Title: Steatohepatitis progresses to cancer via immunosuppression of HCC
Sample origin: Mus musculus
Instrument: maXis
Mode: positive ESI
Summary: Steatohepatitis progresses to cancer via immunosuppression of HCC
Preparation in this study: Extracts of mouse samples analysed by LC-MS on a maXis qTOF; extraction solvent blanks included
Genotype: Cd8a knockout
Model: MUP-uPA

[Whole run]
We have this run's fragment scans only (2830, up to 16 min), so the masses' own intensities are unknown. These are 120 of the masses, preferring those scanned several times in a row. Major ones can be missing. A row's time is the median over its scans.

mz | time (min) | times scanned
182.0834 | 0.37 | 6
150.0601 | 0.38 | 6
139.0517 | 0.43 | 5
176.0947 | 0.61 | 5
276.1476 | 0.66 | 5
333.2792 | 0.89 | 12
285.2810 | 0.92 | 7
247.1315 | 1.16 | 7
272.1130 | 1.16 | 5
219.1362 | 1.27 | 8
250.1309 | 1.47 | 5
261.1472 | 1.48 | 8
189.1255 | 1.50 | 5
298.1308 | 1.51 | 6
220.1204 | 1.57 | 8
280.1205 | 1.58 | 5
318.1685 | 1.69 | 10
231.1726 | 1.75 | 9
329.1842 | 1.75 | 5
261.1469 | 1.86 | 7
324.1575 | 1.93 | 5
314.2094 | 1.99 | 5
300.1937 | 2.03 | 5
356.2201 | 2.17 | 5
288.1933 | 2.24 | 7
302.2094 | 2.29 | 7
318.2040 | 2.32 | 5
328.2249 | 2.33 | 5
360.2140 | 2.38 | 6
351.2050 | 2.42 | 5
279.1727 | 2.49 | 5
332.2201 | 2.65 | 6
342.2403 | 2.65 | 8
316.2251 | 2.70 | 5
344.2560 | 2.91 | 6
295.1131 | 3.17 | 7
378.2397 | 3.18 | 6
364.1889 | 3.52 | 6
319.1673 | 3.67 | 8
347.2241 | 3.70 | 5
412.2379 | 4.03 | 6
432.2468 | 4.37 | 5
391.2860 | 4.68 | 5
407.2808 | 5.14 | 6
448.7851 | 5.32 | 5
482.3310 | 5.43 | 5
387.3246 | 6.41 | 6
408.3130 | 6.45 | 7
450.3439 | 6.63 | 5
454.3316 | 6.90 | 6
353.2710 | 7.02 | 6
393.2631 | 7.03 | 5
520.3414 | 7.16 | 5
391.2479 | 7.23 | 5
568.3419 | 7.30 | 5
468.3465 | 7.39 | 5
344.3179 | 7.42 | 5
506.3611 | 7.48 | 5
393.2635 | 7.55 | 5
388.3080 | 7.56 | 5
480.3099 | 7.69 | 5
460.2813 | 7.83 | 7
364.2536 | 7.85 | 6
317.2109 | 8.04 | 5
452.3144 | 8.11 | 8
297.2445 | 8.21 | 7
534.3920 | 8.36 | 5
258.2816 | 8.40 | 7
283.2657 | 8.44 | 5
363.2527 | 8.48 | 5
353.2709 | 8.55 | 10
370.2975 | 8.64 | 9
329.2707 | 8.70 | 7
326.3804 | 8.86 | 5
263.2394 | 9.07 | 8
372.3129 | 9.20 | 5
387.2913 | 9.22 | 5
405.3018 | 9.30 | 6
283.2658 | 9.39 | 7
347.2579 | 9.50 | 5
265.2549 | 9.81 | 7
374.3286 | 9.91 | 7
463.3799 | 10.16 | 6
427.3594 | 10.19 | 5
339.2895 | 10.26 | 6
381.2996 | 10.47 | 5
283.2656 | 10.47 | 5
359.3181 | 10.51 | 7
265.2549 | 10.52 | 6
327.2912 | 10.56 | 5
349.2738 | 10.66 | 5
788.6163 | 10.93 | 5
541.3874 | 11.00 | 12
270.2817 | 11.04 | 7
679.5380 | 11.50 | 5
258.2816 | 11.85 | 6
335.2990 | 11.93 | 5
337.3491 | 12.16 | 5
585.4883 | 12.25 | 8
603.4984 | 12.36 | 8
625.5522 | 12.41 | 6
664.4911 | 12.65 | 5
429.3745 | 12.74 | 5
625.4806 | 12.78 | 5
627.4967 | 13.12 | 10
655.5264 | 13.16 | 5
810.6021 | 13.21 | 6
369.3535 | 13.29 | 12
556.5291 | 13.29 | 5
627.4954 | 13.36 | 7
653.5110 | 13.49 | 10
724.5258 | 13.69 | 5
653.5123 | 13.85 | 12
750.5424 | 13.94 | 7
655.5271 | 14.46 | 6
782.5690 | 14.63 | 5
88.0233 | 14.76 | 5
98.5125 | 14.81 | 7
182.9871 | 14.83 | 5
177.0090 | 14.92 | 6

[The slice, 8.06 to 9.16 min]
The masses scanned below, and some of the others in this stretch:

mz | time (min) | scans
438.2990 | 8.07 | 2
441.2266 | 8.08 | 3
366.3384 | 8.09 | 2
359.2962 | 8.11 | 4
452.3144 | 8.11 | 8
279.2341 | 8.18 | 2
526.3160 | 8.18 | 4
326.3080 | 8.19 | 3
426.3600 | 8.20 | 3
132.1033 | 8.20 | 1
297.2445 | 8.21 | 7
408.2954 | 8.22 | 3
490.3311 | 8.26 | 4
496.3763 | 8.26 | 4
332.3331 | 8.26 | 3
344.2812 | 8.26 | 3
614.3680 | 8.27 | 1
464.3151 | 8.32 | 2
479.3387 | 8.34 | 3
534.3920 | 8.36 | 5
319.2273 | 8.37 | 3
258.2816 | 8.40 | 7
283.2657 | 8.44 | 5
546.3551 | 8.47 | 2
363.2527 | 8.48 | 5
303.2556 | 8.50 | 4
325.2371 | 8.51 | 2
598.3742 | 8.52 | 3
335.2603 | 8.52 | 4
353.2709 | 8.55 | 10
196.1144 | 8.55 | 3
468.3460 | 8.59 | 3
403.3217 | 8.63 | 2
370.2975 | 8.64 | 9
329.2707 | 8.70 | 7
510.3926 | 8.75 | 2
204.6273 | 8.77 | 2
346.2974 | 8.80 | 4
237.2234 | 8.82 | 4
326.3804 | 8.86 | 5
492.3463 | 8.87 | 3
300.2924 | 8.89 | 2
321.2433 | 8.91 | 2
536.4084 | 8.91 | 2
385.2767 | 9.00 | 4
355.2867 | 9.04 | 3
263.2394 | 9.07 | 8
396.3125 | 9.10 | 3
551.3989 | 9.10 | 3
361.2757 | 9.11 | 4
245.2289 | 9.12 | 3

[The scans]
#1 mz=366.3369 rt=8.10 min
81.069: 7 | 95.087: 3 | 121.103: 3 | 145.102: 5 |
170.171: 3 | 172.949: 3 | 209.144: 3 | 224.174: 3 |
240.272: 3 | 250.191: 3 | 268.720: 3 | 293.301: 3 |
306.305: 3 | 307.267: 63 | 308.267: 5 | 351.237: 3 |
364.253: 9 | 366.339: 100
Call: Best ion formula, uncertain: C23H44NO2+. A better scan would help confirm this. Estimated probability 0.81.
Fragment ions: 81.069: C6H9+; 95.087: C7H11+; 121.103: C9H13+; 145.102: C11H13+; 307.267: C20H35O2+ (C3H9N lost); 366.339: C23H44NO2+ precursor

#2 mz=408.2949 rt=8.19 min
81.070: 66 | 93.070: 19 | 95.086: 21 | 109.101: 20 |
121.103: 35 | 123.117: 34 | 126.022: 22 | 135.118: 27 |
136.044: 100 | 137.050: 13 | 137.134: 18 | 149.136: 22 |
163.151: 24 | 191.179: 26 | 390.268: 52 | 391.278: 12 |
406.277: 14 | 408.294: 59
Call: C24H42NO2S+; most likely C24H41NO2S as [M+H]+. No structure assigned. Estimated probability 0.90. Class: Prenol lipids. A better scan would help confirm this.
Fragment ions: 81.070: C6H9+; 93.070: C7H9+; 95.086: C7H11+; 109.101: C8H13+; 123.117: C9H15+; 135.118: C10H15+; 136.044: C4H10NO2S+; 137.134: C10H17+; 191.179: C14H23+; 408.294: C24H42NO2S+ precursor
Candidates for C24H41NO2S [M+H]+, with the chance of each: 0.26 COC(=O)C(N)CSCC=C(C)CCC=C(C)CCC=C(C)CCC=C(C)C; 0.04 COC(=O)C(CS)NCC=C(C)CCC=C(C)CCC=C(C)CCC=C(C)C; 0.03 COC(=O)C(N)CSC(C=C(C)CCC=C(C)C)CC=C(C)CCC=C(C)C; 0.67 not listed

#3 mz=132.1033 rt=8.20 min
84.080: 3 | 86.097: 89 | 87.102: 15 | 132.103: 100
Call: [M+H]+ of C6H13NO2; a weak lead is Leucine, CC(C)CC(N)C(=O)O or something close to it. Estimated probability 0.60. Class: Carboxylic acids and derivatives.
Fragment ions: 86.097: C5H12N+ (CH2O2 lost); 132.103: C6H14NO2+ precursor

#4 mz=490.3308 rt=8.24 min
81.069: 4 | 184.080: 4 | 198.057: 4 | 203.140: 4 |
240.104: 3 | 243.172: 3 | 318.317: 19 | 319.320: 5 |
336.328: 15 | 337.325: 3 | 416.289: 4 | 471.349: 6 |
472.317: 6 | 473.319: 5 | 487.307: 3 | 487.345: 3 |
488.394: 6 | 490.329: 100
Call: Best ion formula, uncertain: C25H49NO6P+. A better scan would help confirm this.

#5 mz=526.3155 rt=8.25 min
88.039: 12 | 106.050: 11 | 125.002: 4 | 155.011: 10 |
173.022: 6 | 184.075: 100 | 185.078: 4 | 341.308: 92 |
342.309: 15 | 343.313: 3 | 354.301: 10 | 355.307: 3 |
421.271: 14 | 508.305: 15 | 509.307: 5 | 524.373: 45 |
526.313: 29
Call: Tentatively the lipid LPS 18:0 (C24H48NO9P, [M+H]+). Estimated probability 0.56.
Fragment ions: 88.039: C3H6NO2+; 106.050: C3H8NO3+; 155.011: C3H8O5P+; 173.022: C3H10O6P+; 341.308: C21H41O3+ (C3H8NO6P lost); 354.301: C21H40NO3+ (C3H9O6P lost); 421.271: C21H42O6P+ (C3H7NO3 lost); 508.305: C24H47NO8P+ (H2O lost); 526.313: C24H49NO9P+ precursor

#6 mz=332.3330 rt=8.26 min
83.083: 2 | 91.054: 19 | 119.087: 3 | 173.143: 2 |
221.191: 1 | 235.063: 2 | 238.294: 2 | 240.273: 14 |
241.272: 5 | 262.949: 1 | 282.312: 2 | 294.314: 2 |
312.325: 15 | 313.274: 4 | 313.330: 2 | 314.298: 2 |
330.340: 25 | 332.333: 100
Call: Ion formula C23H42N+; adduct and structure open. A better scan would help confirm this.

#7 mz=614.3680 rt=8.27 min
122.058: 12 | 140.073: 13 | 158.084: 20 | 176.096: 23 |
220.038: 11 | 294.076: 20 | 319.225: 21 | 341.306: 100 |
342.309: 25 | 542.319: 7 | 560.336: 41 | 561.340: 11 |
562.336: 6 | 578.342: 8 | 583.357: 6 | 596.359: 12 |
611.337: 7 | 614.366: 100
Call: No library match. No formula scored well. Losses from the precursor: H2O to 596.359, 3 H2O to 560.336.

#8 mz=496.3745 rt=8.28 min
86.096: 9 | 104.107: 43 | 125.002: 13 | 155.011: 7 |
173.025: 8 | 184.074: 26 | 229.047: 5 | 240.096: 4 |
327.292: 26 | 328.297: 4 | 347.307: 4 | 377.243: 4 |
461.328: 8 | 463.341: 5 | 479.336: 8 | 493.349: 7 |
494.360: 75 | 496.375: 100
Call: Best ion formula, uncertain: C25H55NO6P+. A better scan would help confirm this. Estimated probability 0.82.
Fragment ions: 86.096: C5H12N+; 104.107: C5H14NO+; 155.011: C3H8O5P+; 184.074: C5H15NO4P+; 327.292: C20H39O3+; 496.375: C25H55NO6P+ precursor

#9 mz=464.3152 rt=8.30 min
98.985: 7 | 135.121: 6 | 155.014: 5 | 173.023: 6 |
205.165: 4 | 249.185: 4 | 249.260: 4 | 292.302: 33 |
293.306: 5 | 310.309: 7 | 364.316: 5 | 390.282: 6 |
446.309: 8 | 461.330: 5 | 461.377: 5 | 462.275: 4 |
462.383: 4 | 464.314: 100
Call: Ion formula C23H47NO6P+; adduct and structure open. Estimated probability 0.91.
Fragment ions: 98.985: H4O4P+; 173.023: C3H10O6P+; 249.185: C16H25O2+; 249.260: C18H33+; 292.302: C20H38N+ (C3H9O6P lost); 446.309: C23H45NO5P+ (H2O lost); 464.314: C23H47NO6P+ precursor

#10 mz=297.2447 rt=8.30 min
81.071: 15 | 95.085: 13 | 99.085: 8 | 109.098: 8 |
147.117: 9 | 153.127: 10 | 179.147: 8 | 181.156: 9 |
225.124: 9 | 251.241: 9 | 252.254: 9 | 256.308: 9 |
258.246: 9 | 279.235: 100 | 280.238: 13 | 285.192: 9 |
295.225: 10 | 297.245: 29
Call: Ion formula C18H33O3+; adduct and structure open. Estimated probability 0.97.
Fragment ions: 81.071: C6H9+; 95.085: C7H11+; 147.117: C11H15+; 153.127: C10H17O+ (C8H16O2 lost); 279.235: C18H31O2+ (H2O lost); 297.245: C18H33O3+ precursor

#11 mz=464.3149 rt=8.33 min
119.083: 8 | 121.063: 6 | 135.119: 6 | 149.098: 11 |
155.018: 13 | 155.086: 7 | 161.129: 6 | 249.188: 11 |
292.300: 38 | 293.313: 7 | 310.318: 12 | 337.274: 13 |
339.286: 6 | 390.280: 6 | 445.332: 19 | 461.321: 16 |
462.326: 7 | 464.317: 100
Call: Ion formula C23H47NO6P+; adduct and structure open. A better scan would help confirm this.

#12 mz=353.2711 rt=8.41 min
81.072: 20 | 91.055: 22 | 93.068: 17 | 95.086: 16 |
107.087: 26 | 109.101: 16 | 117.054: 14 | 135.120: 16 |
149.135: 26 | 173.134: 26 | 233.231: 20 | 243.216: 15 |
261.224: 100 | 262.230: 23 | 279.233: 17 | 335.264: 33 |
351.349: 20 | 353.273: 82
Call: Ion formula C21H37O4+; adduct and structure open. Estimated probability 0.99.
Fragment ions: 81.072: C6H9+; 91.055: C7H7+; 95.086: C7H11+; 107.087: C8H11+; 109.101: C8H13+; 173.134: C13H17+; 261.224: C18H29O+ (C3H8O3 lost); 279.233: C18H31O2+ (C3H6O2 lost); 353.273: C21H37O4+ precursor

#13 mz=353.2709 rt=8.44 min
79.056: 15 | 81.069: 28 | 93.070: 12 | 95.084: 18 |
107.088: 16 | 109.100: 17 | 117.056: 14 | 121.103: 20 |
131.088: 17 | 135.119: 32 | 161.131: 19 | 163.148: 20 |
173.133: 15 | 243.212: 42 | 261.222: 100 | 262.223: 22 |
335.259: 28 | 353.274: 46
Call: C21H37O4+; most likely C21H36O4 as [M+H]+. No structure assigned. Estimated probability 0.87.
Fragment ions: 79.056: C6H7+; 81.069: C6H9+; 93.070: C7H9+; 117.056: C5H9O3+; 121.103: C9H13+; 135.119: C10H15+; 163.148: C12H19+ (C9H18O4 lost); 173.133: C13H17+; 243.212: C18H27+; 261.222: C18H29O+ (C3H8O3 lost); 335.259: C21H35O3+ (H2O lost); 353.274: C21H37O4+ precursor

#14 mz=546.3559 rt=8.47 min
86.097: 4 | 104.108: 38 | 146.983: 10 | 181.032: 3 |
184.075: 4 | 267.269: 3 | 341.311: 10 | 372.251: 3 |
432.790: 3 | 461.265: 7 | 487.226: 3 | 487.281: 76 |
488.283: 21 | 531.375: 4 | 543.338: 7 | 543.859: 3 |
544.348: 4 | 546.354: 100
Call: C26H54NO7P, [M+Na]+: LPC 18:0 or an isomer (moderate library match). The spectrum gives chain length, not branching or attachment site. Belongs to lysophosphatidylcholine.
Fragment ions: 86.097: C5H12N+; 104.108: C5H14NO+; 146.983: C2H5NaO4P+; 487.281: C23H45NaO7P+ (C3H9N lost); 546.354: C26H54NNaO7P+ precursor

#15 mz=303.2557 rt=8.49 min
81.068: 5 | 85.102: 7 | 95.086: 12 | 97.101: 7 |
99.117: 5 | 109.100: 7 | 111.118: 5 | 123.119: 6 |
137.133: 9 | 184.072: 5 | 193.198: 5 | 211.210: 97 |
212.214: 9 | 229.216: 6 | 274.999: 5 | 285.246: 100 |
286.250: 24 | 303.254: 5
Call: Lipid MG 14:0 (C17H34O4, [M+H]+), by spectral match. (monoacylglycerol).
Fragment ions: 85.102: C6H13+; 95.086: C7H11+; 97.101: C7H13+; 99.117: C7H15+; 111.118: C8H15+ (C9H20O4 lost); 123.119: C9H15+; 137.133: C10H17+; 229.216: C14H29O2+ (C3H6O2 lost); 285.246: C17H33O3+ (H2O lost); 303.254: C17H35O4+ precursor

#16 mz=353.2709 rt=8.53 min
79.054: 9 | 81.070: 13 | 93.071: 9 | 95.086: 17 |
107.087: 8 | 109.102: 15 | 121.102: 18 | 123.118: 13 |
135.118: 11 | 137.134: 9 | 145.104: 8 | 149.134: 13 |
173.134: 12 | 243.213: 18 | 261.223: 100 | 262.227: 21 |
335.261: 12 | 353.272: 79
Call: Ion formula C21H37O4+; adduct and structure open. Estimated probability 1.00. Class: Fatty Acyls.
Fragment ions: 79.054: C6H7+; 81.070: C6H9+; 93.071: C7H9+; 95.086: C7H11+; 107.087: C8H11+; 109.102: C8H13+; 121.102: C9H13+; 123.118: C9H15+; 135.118: C10H15+; 137.134: C10H17+; 149.134: C11H17+; 173.134: C13H17+; 243.213: C18H27+; 261.223: C18H29O+ (C3H8O3 lost); 335.261: C21H35O3+ (H2O lost); 353.272: C21H37O4+ precursor

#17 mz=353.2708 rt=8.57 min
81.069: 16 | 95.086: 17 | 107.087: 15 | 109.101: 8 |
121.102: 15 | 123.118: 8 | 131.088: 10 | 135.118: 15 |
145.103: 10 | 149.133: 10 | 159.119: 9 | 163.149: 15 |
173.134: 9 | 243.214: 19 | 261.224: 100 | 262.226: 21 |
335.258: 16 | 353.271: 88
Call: Ion formula C21H37O4+; adduct and structure open. Estimated probability 1.00. Class: Fatty Acyls.
Fragment ions: 81.069: C6H9+; 95.086: C7H11+; 107.087: C8H11+; 109.101: C8H13+; 121.102: C9H13+; 123.118: C9H15+; 135.118: C10H15+; 149.133: C11H17+; 159.119: C12H15+; 163.149: C12H19+ (C9H18O4 lost); 173.134: C13H17+; 243.214: C18H27+; 261.224: C18H29O+ (C3H8O3 lost); 335.258: C21H35O3+ (H2O lost); 353.271: C21H37O4+ precursor

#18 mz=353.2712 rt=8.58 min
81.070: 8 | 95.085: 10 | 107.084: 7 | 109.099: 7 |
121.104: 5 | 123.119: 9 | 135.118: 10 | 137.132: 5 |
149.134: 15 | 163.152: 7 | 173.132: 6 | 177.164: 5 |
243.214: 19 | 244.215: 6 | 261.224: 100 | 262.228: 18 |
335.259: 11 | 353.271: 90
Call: Ion formula C21H37O4+; adduct and structure open. Estimated probability 1.00. Class: Fatty Acyls.
Fragment ions: 81.070: C6H9+; 95.085: C7H11+; 123.119: C9H15+; 135.118: C10H15+; 137.132: C10H17+; 149.134: C11H17+; 173.132: C13H17+; 177.164: C13H21+ (C8H16O4 lost); 243.214: C18H27+; 261.224: C18H29O+ (C3H8O3 lost); 335.259: C21H35O3+ (H2O lost); 353.271: C21H37O4+ precursor

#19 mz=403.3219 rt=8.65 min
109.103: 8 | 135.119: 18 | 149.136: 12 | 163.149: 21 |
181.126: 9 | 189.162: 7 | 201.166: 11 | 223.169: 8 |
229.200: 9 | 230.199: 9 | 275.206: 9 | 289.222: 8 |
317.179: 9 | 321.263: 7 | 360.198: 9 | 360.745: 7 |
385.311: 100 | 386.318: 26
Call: Ion formula C26H43O3+; adduct and structure open. Estimated probability 1.00. Class: Steroids and steroid derivatives.
Fragment ions: 109.103: C8H13+; 135.119: C10H15+; 163.149: C12H19+; 201.166: C15H21+; 223.169: C14H23O2+ (C12H20O lost); 385.311: C26H41O2+ (H2O lost)

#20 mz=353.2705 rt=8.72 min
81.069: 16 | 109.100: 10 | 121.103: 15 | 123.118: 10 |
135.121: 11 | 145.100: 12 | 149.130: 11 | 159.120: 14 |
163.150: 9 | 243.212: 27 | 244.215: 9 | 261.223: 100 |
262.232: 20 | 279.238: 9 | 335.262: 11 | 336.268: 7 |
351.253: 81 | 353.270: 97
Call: Ion formula C21H37O4+; adduct and structure open. Estimated probability 1.00.
Fragment ions: 81.069: C6H9+; 121.103: C9H13+; 123.118: C9H15+; 163.150: C12H19+ (C9H18O4 lost); 243.212: C18H27+; 261.223: C18H29O+ (C3H8O3 lost); 335.262: C21H35O3+ (H2O lost); 353.270: C21H37O4+ precursor

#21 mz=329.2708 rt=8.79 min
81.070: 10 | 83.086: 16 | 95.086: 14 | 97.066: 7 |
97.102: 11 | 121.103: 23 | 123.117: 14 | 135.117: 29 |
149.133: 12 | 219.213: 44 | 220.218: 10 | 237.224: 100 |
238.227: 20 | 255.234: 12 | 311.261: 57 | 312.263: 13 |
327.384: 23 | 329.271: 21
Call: Ion formula C19H37O4+; adduct and structure open. Estimated probability 1.00.
Fragment ions: 81.070: C6H9+; 83.086: C6H11+; 95.086: C7H11+; 97.066: C6H9O+; 97.102: C7H13+; 121.103: C9H13+; 123.117: C9H15+; 135.117: C10H15+; 149.133: C11H17+; 219.213: C16H27+; 237.224: C16H29O+ (C3H8O3 lost); 255.234: C16H31O2+ (C3H6O2 lost); 311.261: C19H35O3+ (H2O lost); 329.271: C19H37O4+ precursor

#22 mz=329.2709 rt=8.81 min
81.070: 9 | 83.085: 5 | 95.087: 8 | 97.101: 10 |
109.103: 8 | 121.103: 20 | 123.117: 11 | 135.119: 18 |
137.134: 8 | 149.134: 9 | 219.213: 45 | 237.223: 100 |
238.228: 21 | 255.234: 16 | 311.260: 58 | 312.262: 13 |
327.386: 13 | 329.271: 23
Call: Ion formula C19H37O4+; adduct and structure open. Estimated probability 1.00.
Fragment ions: 81.070: C6H9+; 83.085: C6H11+; 95.087: C7H11+; 97.101: C7H13+; 109.103: C8H13+; 121.103: C9H13+; 123.117: C9H15+; 135.119: C10H15+; 137.134: C10H17+ (C9H20O4 lost); 149.134: C11H17+; 219.213: C16H27+; 237.223: C16H29O+ (C3H8O3 lost); 255.234: C16H31O2+ (C3H6O2 lost); 311.260: C19H35O3+ (H2O lost); 329.271: C19H37O4+ precursor

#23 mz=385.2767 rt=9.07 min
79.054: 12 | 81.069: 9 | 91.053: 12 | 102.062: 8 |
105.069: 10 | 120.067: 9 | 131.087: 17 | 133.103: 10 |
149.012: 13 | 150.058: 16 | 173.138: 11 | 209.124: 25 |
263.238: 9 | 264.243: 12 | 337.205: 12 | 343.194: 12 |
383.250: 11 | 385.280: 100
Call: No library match. No formula scored well. By mass alone: 133.103 C10H13+, 131.087 C10H11+.

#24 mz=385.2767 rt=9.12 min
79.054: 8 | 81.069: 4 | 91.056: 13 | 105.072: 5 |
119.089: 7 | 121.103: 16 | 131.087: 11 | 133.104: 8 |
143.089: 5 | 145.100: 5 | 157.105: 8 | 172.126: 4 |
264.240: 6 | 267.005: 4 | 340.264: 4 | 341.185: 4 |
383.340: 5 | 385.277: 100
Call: Best ion formula, uncertain: C25H37O3+.

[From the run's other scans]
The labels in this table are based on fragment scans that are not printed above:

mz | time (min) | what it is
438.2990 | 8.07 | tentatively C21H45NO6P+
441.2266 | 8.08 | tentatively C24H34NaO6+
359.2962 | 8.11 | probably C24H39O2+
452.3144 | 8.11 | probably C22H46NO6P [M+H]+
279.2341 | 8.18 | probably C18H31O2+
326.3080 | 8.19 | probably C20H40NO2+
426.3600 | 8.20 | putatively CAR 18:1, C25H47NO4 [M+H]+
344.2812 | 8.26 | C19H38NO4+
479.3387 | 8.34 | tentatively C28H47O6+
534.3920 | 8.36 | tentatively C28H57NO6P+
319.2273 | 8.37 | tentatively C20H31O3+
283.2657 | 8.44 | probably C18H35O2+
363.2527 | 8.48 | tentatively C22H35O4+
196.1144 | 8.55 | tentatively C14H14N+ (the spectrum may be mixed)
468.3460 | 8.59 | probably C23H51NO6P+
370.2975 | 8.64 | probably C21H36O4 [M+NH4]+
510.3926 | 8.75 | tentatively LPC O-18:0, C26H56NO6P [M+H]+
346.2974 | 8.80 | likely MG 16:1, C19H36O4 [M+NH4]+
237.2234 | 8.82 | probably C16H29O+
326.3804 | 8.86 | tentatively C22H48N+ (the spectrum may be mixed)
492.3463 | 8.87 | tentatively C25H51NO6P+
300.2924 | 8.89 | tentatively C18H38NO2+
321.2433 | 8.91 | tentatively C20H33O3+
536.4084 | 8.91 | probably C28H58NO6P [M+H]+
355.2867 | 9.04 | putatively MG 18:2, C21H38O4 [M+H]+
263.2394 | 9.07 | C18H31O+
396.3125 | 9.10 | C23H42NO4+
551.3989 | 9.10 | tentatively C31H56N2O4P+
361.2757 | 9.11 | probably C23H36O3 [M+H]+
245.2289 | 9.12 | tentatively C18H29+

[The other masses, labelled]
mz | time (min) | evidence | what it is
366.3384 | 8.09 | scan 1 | tentatively C23H44NO2+
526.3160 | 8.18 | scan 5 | tentatively LPS 18:0, C24H48NO9P [M+H]+
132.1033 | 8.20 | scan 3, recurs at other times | tentatively Leucine or an isomer, C6H13NO2 [M+H]+ (perhaps background, or a peak's tail)
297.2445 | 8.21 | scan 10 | C18H33O3+
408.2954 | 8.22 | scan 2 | probably C24H41NO2S [M+H]+
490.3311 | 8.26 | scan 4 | tentatively C25H49NO6P+
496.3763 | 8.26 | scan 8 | tentatively C25H55NO6P+
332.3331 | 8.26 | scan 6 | probably C23H42N+
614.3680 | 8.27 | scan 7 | not assigned
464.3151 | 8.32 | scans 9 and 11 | C23H47NO6P+
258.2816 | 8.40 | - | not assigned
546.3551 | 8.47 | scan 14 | tentatively LPC 18:0 or an isomer, C26H54NO7P [M+Na]+
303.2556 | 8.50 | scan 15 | putatively MG 14:0, C17H34O4 [M+H]+
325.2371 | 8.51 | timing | probably [M+Na]+ of the molecule that gives 303.2556 (putatively MG 14:0)
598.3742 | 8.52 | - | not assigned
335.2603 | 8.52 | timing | probably [M+H-H2O]+ of the molecule that gives 353.2709 (C21H36O4)
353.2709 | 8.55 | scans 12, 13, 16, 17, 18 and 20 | probably C21H36O4 [M+H]+
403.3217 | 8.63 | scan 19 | C26H43O3+
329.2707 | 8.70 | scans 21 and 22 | C19H37O4+
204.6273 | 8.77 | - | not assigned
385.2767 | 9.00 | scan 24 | tentatively C25H37O3+

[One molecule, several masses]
- At 8.50 min, 2 masses probably come from one molecule, putatively MG 14:0 (C17H34O4): 303.2556 [M+H]+ and 325.2371 [M+Na]+.
- At 8.55 min, 2 masses probably come from one molecule, C21H36O4: 353.2709 [M+H]+ and 335.2603 [M+H-H2O]+.